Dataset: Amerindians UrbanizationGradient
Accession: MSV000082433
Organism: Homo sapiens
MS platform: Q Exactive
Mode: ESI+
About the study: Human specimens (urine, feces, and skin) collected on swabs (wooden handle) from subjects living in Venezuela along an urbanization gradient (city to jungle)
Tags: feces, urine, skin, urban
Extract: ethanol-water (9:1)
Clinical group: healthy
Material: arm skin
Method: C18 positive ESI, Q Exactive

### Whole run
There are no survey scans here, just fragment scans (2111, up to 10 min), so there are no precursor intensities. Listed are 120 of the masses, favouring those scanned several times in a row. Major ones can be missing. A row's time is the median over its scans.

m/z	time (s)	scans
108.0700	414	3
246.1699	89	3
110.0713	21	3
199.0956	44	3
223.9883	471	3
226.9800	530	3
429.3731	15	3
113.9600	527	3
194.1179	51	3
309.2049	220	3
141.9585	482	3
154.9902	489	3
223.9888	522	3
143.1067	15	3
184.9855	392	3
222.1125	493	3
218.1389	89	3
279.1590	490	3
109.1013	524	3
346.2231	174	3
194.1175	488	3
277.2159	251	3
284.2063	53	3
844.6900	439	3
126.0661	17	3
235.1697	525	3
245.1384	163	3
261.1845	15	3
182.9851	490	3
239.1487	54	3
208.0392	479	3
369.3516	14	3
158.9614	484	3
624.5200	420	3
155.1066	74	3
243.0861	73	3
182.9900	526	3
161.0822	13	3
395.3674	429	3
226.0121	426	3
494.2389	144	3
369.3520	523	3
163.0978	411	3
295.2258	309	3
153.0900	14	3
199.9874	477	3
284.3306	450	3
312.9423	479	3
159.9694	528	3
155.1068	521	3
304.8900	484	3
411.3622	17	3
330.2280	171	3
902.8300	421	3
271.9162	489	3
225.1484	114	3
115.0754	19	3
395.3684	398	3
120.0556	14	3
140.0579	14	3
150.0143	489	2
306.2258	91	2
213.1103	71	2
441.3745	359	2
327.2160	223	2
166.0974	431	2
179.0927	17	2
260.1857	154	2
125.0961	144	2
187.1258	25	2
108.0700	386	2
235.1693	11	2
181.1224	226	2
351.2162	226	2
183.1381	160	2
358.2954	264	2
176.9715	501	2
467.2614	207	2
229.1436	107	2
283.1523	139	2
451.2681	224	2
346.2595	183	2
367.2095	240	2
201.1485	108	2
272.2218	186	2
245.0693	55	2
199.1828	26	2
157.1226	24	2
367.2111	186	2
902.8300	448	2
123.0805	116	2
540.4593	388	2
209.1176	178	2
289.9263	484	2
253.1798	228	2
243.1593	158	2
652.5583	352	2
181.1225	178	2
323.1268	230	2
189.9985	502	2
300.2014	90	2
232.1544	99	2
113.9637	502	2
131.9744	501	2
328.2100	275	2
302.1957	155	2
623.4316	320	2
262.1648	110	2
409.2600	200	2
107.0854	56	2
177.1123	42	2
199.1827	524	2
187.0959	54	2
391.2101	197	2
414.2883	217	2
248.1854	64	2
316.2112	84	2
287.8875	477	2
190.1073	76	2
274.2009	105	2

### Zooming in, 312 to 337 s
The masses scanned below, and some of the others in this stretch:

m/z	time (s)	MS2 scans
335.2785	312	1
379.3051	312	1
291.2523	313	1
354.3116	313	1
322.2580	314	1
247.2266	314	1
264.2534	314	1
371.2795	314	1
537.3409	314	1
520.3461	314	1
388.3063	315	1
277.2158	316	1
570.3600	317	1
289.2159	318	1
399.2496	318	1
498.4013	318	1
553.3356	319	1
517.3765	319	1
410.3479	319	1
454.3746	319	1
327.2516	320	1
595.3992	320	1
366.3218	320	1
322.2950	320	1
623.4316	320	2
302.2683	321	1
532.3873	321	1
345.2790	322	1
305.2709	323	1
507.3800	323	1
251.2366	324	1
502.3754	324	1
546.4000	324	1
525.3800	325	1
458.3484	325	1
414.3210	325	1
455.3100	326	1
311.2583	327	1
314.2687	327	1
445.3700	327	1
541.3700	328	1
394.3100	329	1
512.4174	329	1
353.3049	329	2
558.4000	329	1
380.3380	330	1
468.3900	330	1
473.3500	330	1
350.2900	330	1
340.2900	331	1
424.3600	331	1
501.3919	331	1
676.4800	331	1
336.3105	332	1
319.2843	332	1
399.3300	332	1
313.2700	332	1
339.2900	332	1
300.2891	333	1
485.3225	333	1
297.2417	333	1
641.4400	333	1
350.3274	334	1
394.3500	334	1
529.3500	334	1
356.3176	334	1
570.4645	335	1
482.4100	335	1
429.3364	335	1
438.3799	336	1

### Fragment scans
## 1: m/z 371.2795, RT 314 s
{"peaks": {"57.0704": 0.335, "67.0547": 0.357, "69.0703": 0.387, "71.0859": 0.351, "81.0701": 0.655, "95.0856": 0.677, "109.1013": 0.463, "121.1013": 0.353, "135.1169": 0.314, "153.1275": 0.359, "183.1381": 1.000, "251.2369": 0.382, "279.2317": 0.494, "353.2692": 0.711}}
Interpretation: Tentatively the lipid MG 18:2;O (C21H38O5, [M+H]+).
Assigned peaks:
57.0704 C4H9+
67.0547 C5H7+
69.0703 C5H9+
71.0859 C5H11+
81.0701 C6H9+
95.0856 C7H11+
109.1013 C8H13+
135.1169 C10H15+
153.1275 C10H17O+
183.1381 C11H19O2+
251.2369 C17H31O+
279.2317 C18H31O2+ loss of C3H8O3
353.2692 C21H37O4+ loss of H2O

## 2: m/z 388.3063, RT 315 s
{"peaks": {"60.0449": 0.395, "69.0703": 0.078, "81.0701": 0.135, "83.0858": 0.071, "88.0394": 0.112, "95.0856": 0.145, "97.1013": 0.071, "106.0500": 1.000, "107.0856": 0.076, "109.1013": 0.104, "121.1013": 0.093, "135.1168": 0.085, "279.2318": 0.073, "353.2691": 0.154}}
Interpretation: Elutes with scan 1, and together they fit one molecule, C21H38O5, as [M+H]+ there and [M+NH4]+ here. That would make the ion C21H42NO5+.
Assigned peaks:
60.0449 C2H6NO+
69.0703 C5H9+
81.0701 C6H9+
83.0858 C6H11+
88.0394 C3H6NO2+
95.0856 C7H11+
97.1013 C7H13+
106.0500 C3H8NO3+
107.0856 C8H11+
109.1013 C8H13+
135.1168 C10H15+
279.2318 C18H31O2+
353.2691 C21H37O4+ loss of H2O + NH3

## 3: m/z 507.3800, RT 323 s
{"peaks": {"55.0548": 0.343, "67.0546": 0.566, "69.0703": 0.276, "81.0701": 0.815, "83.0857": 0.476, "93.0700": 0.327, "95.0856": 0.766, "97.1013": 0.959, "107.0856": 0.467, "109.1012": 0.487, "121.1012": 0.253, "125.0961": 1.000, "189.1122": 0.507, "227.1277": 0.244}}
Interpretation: Fragments with one fitting formula: 109.1012 C8H13+, 107.0856 C8H11+, 97.1013 C7H13+, 95.0856 C7H11+, 93.0700 C7H9+, 83.0857 C6H11+, 81.0701 C6H9+, 69.0703 C5H9+, 67.0546 C5H7+, 55.0548 C4H7+. Formula candidates: C29H51N2O5+, score 0.38; C27H56O6P+, score 0.26. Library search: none.

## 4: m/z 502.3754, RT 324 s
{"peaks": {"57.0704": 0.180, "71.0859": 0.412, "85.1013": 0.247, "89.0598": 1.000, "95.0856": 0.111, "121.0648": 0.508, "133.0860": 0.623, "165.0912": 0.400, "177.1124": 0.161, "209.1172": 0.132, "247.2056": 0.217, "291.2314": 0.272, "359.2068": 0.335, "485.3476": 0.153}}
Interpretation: Tentatively CCCCCCCCCc1ccc(OCCOCCOCCOCCOCCOCCO)cc1 or a related isomer (C27H48O7, [M+NH4]+).
Assigned peaks:
57.0704 C4H9+
71.0859 C5H11+
85.1013 C6H13+
95.0856 C7H11+
121.0648 C8H9O+
165.0912 C10H13O2+
209.1172 C12H17O3+
247.2056 C17H27O+
359.2068 C18H31O7+
485.3476 C27H49O7+ loss of NH3
Possible structures for C27H48O7 [M+NH4]+ (probability):
CCCCCCCCCc1ccc(OCCOCCOCCOCCOCCOCCO)cc1 (19%)
CCCCCCC(C)(C)c1ccc(OCCOCCOCCOCCOCCOCCO)cc1 (6%)
CCCCCCCCCc1ccccc1OCCOCCOCCOCCOCCOCCO (3%)
none of these (72%)

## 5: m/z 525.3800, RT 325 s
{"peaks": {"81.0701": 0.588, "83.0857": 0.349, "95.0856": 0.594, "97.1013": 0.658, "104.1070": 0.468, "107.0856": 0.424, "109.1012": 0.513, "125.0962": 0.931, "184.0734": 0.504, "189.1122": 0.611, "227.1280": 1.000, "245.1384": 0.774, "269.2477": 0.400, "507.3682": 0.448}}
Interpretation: Losses from the precursor: H2O to 507.3682. Fragments with one fitting formula: 109.1012 C8H13+, 107.0856 C8H11+, 104.1070 C5H14NO+, 97.1013 C7H13+, 95.0856 C7H11+, 83.0857 C6H11+, 81.0701 C6H9+. Formula: undetermined. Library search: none.

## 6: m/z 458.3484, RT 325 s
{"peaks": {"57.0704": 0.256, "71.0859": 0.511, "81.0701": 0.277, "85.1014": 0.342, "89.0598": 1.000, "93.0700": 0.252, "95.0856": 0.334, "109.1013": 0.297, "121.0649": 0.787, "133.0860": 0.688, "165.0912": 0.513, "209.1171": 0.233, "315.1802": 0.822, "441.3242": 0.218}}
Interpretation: Ion C25H48NO6+, likely [M+NH4]+ of C25H44O6; structure open.
Assigned peaks:
57.0704 C4H9+
71.0859 C5H11+
81.0701 C6H9+
85.1014 C6H13+
93.0700 C7H9+
95.0856 C7H11+
109.1013 C8H13+
121.0649 C8H9O+
165.0912 C10H13O2+
209.1171 C12H17O3+
315.1802 C16H27O6+
441.3242 C25H45O6+ loss of NH3
Possible structures for C25H44O6 [M+NH4]+ (probability):
CCCCCCC(C)(C)c1ccc(OCCOCCOCCOCCOCCO)cc1 (15%)
CCCCCCCCCc1ccc(OCCOCCOCCOCCOCCO)cc1 (12%)
none of these (73%)

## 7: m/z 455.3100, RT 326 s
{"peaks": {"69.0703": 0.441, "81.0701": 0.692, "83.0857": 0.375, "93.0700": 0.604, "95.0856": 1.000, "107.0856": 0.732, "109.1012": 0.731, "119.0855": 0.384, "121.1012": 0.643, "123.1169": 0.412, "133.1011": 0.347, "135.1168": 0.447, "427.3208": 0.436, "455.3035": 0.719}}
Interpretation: Fragments with one fitting formula: 135.1168 C10H15+, 123.1169 C9H15+, 119.0855 C9H11+, 109.1012 C8H13+, 107.0856 C8H11+, 95.0856 C7H11+, 93.0700 C7H9+, 83.0857 C6H11+, 81.0701 C6H9+, 69.0703 C5H9+. Formula candidates: C24H43N2O6+, score 0.15. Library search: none.

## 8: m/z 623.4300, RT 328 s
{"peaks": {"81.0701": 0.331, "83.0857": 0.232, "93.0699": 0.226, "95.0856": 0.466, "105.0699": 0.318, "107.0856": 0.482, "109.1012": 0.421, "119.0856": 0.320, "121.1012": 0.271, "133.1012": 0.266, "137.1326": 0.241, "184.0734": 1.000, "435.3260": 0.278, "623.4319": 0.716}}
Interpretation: Formula candidates: C39H59O6+, score 0.59. Top candidate: [M+H]+ of C39H58O6. Under C39H59O6+: fragment formulas: 435.3260 C30H43O2+, 137.1326 C10H17+, 119.0856 C9H11+, 109.1012 C8H13+, 107.0856 C8H11+, 105.0699 C8H9+, 95.0856 C7H11+, 93.0699 C7H9+, 83.0857 C6H11+, 81.0701 C6H9+. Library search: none.

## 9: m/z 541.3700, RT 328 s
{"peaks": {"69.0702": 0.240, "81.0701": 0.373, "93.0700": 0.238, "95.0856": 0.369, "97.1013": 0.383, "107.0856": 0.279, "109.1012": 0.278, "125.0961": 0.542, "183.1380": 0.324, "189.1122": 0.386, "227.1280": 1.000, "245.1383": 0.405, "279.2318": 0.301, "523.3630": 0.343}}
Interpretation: Tentative composition C30H53O8+.
Assigned peaks:
69.0702 C5H9+
81.0701 C6H9+
93.0700 C7H9+
95.0856 C7H11+
97.1013 C7H13+
107.0856 C8H11+
109.1012 C8H13+
183.1380 C11H19O2+
189.1122 C9H17O4+
227.1280 C12H19O4+
245.1383 C12H21O5+
279.2318 C18H31O2+
523.3630 C30H51O7+ loss of H2O

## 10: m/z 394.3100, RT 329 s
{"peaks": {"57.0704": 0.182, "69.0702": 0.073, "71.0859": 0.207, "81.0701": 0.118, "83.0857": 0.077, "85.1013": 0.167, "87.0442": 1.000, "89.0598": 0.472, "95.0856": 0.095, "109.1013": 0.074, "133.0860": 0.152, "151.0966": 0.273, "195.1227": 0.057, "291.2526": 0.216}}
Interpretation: Fragments with one fitting formula: 109.1013 C8H13+, 95.0856 C7H11+, 89.0598 C4H9O2+, 87.0442 C4H7O2+, 85.1013 C6H13+, 83.0857 C6H11+, 81.0701 C6H9+, 71.0859 C5H11+, 69.0702 C5H9+, 57.0704 C4H9+. Formula candidates: C20H45NO4P+, score 0.19. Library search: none.

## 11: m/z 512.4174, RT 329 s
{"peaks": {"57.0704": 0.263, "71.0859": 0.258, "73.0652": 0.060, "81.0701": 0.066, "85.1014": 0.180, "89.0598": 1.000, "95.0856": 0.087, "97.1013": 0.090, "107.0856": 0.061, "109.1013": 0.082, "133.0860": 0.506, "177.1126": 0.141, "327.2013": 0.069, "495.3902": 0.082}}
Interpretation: Tentatively Dodecylheptaglycol, CCCCCCCCCCCCOCCOCCOCCOCCOCCOCCOCCO or a related isomer (C26H54O8, [M+NH4]+).
Assigned peaks:
57.0704 C4H9+
71.0859 C5H11+
73.0652 C4H9O+
81.0701 C6H9+
85.1014 C6H13+
89.0598 C4H9O2+
95.0856 C7H11+
97.1013 C7H13+
107.0856 C8H11+
109.1013 C8H13+
177.1126 C8H17O4+
327.2013 C14H31O8+
495.3902 C26H55O8+ loss of NH3

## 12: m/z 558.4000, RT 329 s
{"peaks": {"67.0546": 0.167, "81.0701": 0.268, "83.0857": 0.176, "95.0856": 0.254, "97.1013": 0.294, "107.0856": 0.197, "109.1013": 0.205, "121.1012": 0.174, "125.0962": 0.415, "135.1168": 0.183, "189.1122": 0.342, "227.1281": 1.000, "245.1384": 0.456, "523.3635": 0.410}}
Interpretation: Tentative composition C30H56NO8+.
Assigned peaks:
67.0546 C5H7+
81.0701 C6H9+
83.0857 C6H11+
95.0856 C7H11+
97.1013 C7H13+
107.0856 C8H11+
109.1013 C8H13+
135.1168 C10H15+
189.1122 C9H17O4+
227.1281 C12H19O4+
245.1384 C12H21O5+
523.3635 C30H51O7+ loss of H2O + NH3

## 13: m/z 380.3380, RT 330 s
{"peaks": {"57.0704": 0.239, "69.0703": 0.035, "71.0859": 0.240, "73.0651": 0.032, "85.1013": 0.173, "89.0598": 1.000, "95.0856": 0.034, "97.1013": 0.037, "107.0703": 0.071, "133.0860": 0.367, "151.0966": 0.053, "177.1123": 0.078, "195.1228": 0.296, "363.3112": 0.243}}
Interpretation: Likely 3,6,9,12-Tetraoxatetracosan-1-ol, CCCCCCCCCCCCOCCOCCOCCOCCO or a close isomer (C20H42O5, [M+NH4]+).
Assigned peaks:
57.0704 C4H9+
71.0859 C5H11+
85.1013 C6H13+
107.0703 C4H11O3+
151.0966 C6H15O4+
195.1228 C8H19O5+
363.3112 C20H43O5+ loss of NH3

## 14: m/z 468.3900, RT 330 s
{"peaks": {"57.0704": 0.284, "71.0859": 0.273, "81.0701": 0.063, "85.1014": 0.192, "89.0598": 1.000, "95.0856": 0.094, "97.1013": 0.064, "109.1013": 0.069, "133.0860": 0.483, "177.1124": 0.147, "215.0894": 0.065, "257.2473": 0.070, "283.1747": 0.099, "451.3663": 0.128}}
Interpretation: Tentatively Hexaethylene glycol monododecyl ether, CCCCCCCCCCCCOCCOCCOCCOCCOCCOCCO or a related isomer (C24H50O7, [M+NH4]+).
Assigned peaks:
57.0704 C4H9+
71.0859 C5H11+
81.0701 C6H9+
85.1014 C6H13+
95.0856 C7H11+
97.1013 C7H13+
109.1013 C8H13+
257.2473 C16H33O2+
283.1747 C12H27O7+
451.3663 C24H51O7+ loss of NH3

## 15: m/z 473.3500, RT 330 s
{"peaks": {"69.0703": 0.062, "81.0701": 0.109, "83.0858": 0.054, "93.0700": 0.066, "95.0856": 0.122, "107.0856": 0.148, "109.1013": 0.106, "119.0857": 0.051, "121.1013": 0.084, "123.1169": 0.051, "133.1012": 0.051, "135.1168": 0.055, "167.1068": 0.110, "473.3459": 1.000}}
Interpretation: Fragments with one fitting formula: 135.1168 C10H15+, 123.1169 C9H15+, 119.0857 C9H11+, 109.1013 C8H13+, 107.0856 C8H11+, 95.0856 C7H11+, 93.0700 C7H9+, 83.0858 C6H11+, 81.0701 C6H9+, 69.0703 C5H9+. Formula candidates: C26H49O7+, score 0.20. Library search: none.

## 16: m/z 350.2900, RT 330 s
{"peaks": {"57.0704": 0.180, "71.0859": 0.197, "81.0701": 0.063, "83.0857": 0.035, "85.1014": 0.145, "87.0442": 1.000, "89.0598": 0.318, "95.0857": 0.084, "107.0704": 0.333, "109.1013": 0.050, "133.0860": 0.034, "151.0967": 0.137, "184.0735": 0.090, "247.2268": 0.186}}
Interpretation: Ion C18H40NO5+, likely [M+NH4]+ of C18H36O5; structure open.
Assigned peaks:
57.0704 C4H9+
71.0859 C5H11+
81.0701 C6H9+
85.1014 C6H13+
87.0442 C4H7O2+
95.0857 C7H11+
107.0704 C4H11O3+
109.1013 C8H13+
151.0967 C6H15O4+
247.2268 C14H31O3+
Possible structures for C18H36O5 [M+NH4]+ (probability):
4-[2-(2-decoxyethoxy)ethoxy]butanoic acid, CCCCCCCCCCOCCOCCOCCCC(=O)O (20%)
none of these (80%)

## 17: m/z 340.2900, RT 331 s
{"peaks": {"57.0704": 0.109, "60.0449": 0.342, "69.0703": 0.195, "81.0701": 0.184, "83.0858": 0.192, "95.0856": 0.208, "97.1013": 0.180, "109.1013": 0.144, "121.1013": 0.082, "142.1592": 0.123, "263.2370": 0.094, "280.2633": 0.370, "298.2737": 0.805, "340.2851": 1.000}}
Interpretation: Fragments with one fitting formula: 109.1013 C8H13+, 97.1013 C7H13+, 95.0856 C7H11+, 83.0858 C6H11+, 81.0701 C6H9+, 69.0703 C5H9+, 60.0449 C2H6NO+, 57.0704 C4H9+. Formula: undetermined. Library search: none.

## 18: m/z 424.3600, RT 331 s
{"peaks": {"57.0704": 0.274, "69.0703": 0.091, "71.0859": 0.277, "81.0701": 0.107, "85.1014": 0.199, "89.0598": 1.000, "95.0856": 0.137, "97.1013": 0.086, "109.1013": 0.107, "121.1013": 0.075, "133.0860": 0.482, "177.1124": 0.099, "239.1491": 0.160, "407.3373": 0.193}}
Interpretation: Tentatively Laureth-5, CCCCCCCCCCCCOCCOCCOCCOCCOCCO or a related isomer (C22H46O6, [M+NH4]+).
Assigned peaks:
57.0704 C4H9+
69.0703 C5H9+
71.0859 C5H11+
81.0701 C6H9+
85.1014 C6H13+
95.0856 C7H11+
97.1013 C7H13+
109.1013 C8H13+
239.1491 C10H23O6+
407.3373 C22H47O6+ loss of NH3

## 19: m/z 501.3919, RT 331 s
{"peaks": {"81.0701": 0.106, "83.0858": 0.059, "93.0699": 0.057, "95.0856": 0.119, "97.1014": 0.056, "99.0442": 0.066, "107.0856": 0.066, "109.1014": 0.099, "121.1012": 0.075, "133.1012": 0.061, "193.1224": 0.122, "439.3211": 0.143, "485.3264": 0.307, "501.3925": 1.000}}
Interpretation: Ion formula C32H53O4+; adduct and structure open. This scan alone may not settle the call.
Assigned peaks:
81.0701 C6H9+
83.0858 C6H11+
93.0699 C7H9+
95.0856 C7H11+
97.1014 C7H13+
99.0442 C5H7O2+
107.0856 C8H11+
109.1014 C8H13+
193.1224 C12H17O2+
439.3211 C29H43O3+
501.3925 C32H53O4+ precursor

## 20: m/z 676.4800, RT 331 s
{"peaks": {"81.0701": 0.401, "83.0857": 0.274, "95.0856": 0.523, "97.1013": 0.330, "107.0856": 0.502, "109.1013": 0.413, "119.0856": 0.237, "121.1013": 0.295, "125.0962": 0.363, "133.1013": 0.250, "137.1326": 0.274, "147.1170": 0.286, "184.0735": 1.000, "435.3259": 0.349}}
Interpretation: Fragments with one fitting formula: 147.1170 C11H15+, 137.1326 C10H17+, 119.0856 C9H11+, 109.1013 C8H13+, 107.0856 C8H11+, 97.1013 C7H13+, 95.0856 C7H11+, 83.0857 C6H11+, 81.0701 C6H9+. Formula candidates: C39H66NO8+, score 0.47. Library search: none.

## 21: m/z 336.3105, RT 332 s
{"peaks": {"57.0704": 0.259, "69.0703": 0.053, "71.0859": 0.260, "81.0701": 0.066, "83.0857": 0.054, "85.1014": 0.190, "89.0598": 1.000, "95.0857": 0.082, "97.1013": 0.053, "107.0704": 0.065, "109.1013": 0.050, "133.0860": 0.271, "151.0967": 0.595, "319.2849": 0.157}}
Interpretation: Likely Triethylene Glycol Monododecyl Ether, CCCCCCCCCCCCOCCOCCOCCO or a close isomer (C18H38O4, [M+NH4]+). Likely class: Organooxygen compounds.
Assigned peaks:
57.0704 C4H9+
69.0703 C5H9+
71.0859 C5H11+
81.0701 C6H9+
83.0857 C6H11+
85.1014 C6H13+
95.0857 C7H11+
97.1013 C7H13+
107.0704 C4H11O3+
109.1013 C8H13+
151.0967 C6H15O4+
319.2849 C18H39O4+ loss of NH3

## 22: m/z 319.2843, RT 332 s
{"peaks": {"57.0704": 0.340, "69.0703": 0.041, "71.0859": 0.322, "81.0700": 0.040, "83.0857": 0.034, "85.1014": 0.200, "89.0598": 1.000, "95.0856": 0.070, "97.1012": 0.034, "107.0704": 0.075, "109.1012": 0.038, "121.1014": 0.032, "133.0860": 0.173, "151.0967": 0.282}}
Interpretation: Elutes with scan 21, and together they fit one molecule, C18H38O4, as [M+NH4]+ there and [M+H]+ here. [M+H]+ of Triethylene Glycol Monododecyl Ether (C18H38O4); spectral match. C(COCCOCCO)OCCCCCCCCCCCC Chain isomers are possible.
Assigned peaks:
57.0704 C4H9+
71.0859 C5H11+
85.1014 C6H13+
97.1012 C7H13+
107.0704 C4H11O3+
151.0967 C6H15O4+

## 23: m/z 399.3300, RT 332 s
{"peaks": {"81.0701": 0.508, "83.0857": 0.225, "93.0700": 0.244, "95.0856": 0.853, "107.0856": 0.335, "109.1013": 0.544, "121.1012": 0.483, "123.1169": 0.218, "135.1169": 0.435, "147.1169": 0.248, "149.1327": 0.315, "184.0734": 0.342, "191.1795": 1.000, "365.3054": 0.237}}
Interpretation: Fragments with one fitting formula: 149.1327 C11H17+, 147.1169 C11H15+, 135.1169 C10H15+, 123.1169 C9H15+, 109.1013 C8H13+, 107.0856 C8H11+, 95.0856 C7H11+, 93.0700 C7H9+, 83.0857 C6H11+, 81.0701 C6H9+. Formula: undetermined. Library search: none.

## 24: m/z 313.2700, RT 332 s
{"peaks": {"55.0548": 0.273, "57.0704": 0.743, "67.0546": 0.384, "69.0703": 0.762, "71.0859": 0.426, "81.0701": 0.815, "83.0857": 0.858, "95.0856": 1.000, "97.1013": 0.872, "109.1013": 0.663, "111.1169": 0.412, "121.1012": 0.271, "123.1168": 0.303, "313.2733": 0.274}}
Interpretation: Fragments with one fitting formula: 111.1169 C8H15+, 109.1013 C8H13+, 97.1013 C7H13+, 95.0856 C7H11+, 83.0857 C6H11+, 81.0701 C6H9+, 71.0859 C5H11+, 69.0703 C5H9+, 67.0546 C5H7+, 57.0704 C4H9+, 55.0548 C4H7+. Formula: undetermined. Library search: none.

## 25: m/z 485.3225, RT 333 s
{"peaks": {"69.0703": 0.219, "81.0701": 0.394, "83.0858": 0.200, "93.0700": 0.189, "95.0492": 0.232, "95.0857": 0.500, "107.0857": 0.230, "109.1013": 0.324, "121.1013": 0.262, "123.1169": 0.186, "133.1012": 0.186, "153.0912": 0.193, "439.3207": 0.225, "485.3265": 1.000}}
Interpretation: Ion formula C30H45O5+; adduct and structure open.
Assigned peaks:
69.0703 C5H9+
81.0701 C6H9+
83.0858 C6H11+
93.0700 C7H9+
95.0492 C6H7O+
95.0857 C7H11+
107.0857 C8H11+
109.1013 C8H13+
123.1169 C9H15+
153.0912 C9H13O2+
439.3207 C29H43O3+ loss of CH2O2
485.3265 C30H45O5+ precursor

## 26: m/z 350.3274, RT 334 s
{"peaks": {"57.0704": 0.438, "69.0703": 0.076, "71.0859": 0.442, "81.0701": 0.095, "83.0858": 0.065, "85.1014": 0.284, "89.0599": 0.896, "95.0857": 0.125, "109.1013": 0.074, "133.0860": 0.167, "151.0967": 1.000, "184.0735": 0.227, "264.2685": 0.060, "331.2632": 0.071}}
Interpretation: Tentatively 2-[2-(2-tridecoxyethoxy)ethoxy]ethanol, CCCCCCCCCCCCCOCCOCCOCCO or a related isomer (C19H40O4, [M+NH4]+).
Assigned peaks:
57.0704 C4H9+
69.0703 C5H9+
71.0859 C5H11+
81.0701 C6H9+
83.0858 C6H11+
85.1014 C6H13+
95.0857 C7H11+
109.1013 C8H13+
151.0967 C6H15O4+
264.2685 C18H34N+

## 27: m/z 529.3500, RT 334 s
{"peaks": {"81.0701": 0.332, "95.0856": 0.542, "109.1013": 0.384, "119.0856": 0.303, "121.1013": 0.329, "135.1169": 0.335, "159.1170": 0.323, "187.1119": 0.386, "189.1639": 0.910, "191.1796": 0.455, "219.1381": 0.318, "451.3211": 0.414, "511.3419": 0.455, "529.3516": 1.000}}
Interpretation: Ion C30H50NaO6+, likely [M+Na]+ of C30H50O6; structure open. This scan alone may not settle the call.
Assigned peaks:
81.0701 C6H9+
95.0856 C7H11+
109.1013 C8H13+
119.0856 C9H11+
135.1169 C10H15+
159.1170 C12H15+
187.1119 C13H15O+
189.1639 C14H21+
191.1796 C14H23+
219.1381 C14H19O2+
511.3419 C30H48NaO5+ loss of H2O
529.3516 C30H50NaO6+ precursor

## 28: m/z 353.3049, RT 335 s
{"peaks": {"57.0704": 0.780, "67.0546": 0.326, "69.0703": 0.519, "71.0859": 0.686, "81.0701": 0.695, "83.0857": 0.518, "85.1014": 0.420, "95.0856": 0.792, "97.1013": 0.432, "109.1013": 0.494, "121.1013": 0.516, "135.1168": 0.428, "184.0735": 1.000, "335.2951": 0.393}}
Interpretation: Losses from the precursor: H2O to 335.2951. Fragments with one fitting formula: 135.1168 C10H15+, 109.1013 C8H13+, 97.1013 C7H13+, 95.0856 C7H11+, 85.1014 C6H13+, 83.0857 C6H11+, 81.0701 C6H9+, 71.0859 C5H11+, 69.0703 C5H9+, 67.0546 C5H7+, 57.0704 C4H9+. Formula: undetermined. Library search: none.

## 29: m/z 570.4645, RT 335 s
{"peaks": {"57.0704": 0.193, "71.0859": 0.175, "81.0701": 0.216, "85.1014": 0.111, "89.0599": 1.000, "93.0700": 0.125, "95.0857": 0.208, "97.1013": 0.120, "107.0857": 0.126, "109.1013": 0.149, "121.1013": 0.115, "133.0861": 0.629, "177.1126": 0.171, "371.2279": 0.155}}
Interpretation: Fragments with one fitting formula: 109.1013 C8H13+, 107.0857 C8H11+, 97.1013 C7H13+, 95.0857 C7H11+, 93.0700 C7H9+, 89.0599 C4H9O2+, 85.1014 C6H13+, 81.0701 C6H9+, 71.0859 C5H11+, 57.0704 C4H9+. Formula: undetermined. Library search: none.

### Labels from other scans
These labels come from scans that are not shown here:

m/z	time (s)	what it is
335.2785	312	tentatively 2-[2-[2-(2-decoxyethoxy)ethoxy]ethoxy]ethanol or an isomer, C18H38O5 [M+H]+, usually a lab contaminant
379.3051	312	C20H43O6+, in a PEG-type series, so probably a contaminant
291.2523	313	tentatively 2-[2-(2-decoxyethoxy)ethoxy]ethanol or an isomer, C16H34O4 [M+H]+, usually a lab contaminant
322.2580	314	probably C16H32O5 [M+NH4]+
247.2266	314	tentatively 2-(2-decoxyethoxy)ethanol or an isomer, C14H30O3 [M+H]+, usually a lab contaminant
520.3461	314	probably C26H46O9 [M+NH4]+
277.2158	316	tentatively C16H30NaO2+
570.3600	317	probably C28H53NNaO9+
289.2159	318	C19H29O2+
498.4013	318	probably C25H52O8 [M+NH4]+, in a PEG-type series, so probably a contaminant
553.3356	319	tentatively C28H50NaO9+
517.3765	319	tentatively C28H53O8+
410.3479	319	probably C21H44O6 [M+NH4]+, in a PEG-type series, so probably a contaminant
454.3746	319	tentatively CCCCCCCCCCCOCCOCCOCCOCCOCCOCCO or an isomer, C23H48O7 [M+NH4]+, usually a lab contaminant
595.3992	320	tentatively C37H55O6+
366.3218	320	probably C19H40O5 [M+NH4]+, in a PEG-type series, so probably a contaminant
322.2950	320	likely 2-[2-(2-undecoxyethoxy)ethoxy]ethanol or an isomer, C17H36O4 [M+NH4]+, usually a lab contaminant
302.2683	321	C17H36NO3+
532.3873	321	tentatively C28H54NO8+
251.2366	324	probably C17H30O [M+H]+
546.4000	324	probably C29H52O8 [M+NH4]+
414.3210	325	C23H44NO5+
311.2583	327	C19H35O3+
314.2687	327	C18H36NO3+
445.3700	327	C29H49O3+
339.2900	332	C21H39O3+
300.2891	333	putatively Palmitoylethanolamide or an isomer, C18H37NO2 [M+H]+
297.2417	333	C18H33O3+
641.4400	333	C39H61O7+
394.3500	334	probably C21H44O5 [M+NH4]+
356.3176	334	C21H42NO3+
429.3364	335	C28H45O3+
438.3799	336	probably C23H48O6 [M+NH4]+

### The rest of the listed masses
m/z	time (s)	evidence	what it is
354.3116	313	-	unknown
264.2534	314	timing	probably [M+NH4]+ of the molecule that gives 247.2266 (tentatively 2-(2-decoxyethoxy)ethanol or an isomer), usually a lab contaminant
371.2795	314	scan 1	tentatively MG 18:2;O, C21H38O5 [M+H]+
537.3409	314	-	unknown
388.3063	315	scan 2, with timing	probably [M+NH4]+ of the molecule that gives 371.2795 (tentatively MG 18:2;O)
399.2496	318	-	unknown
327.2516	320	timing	probably [M+Na]+ of the molecule that gives 322.2950 (likely 2-[2-(2-undecoxyethoxy)ethoxy]ethanol or an isomer), usually a lab contaminant
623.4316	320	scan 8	unknown
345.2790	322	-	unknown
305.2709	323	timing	probably [M+H]+ of the molecule that gives 322.2950 (likely 2-[2-(2-undecoxyethoxy)ethoxy]ethanol or an isomer), usually a lab contaminant
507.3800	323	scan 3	unknown
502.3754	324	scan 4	tentatively CCCCCCCCCc1ccc(OCCOCCOCCOCCOCCOCCO)cc1 or an isomer, C27H48O7 [M+NH4]+, usually a lab contaminant
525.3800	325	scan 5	unknown
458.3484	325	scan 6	probably C25H44O6 [M+NH4]+
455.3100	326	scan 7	unknown
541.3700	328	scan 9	tentatively C30H53O8+
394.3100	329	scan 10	unknown
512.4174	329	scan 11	tentatively Dodecylheptaglycol or an isomer, C26H54O8 [M+NH4]+, usually a lab contaminant
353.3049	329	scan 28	unknown
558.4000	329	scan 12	tentatively C30H56NO8+
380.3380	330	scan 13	likely 3,6,9,12-Tetraoxatetracosan-1-ol or an isomer, C20H42O5 [M+NH4]+, usually a lab contaminant
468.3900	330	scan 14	tentatively Hexaethylene glycol monododecyl ether or an isomer, C24H50O7 [M+NH4]+, usually a lab contaminant
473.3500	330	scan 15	unknown
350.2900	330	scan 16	probably C18H36O5 [M+NH4]+
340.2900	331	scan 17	unknown
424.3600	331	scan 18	tentatively Laureth-5 or an isomer, C22H46O6 [M+NH4]+, usually a lab contaminant
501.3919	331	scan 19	probably C32H53O4+
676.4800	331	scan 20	unknown
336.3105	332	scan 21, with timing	probably [M+NH4]+ of the molecule that gives 319.2843 (putatively Triethylene Glycol Monododecyl Ether or an isomer), usually a lab contaminant
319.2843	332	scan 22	putatively Triethylene Glycol Monododecyl Ether or an isomer, C18H38O4 [M+H]+, usually a lab contaminant
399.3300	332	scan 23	unknown
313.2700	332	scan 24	unknown
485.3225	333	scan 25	C30H45O5+
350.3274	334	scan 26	tentatively 2-[2-(2-tridecoxyethoxy)ethoxy]ethanol or an isomer, C19H40O4 [M+NH4]+, usually a lab contaminant
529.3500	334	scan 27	probably C30H50O6 [M+Na]+
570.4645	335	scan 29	unknown
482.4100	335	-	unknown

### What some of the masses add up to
- At 314 s, 2 masses probably come from one molecule, tentatively 2-(2-decoxyethoxy)ethanol or an isomer (C14H30O3), usually a lab contaminant: 247.2266 [M+H]+ and 264.2534 [M+NH4]+.
- At 314 s, 2 masses probably come from one molecule, tentatively MG 18:2;O (C21H38O5): 371.2795 [M+H]+ and 388.3063 [M+NH4]+.
- At 320 s, 3 masses probably come from one molecule, likely 2-[2-(2-undecoxyethoxy)ethoxy]ethanol or an isomer (C17H36O4), usually a lab contaminant: 322.2950 [M+NH4]+, 305.2709 [M+H]+ and 327.2516 [M+Na]+.
- At 332 s, 2 masses probably come from one molecule, putatively Triethylene Glycol Monododecyl Ether or an isomer (C18H38O4), usually a lab contaminant: 319.2843 [M+H]+ and 336.3105 [M+NH4]+.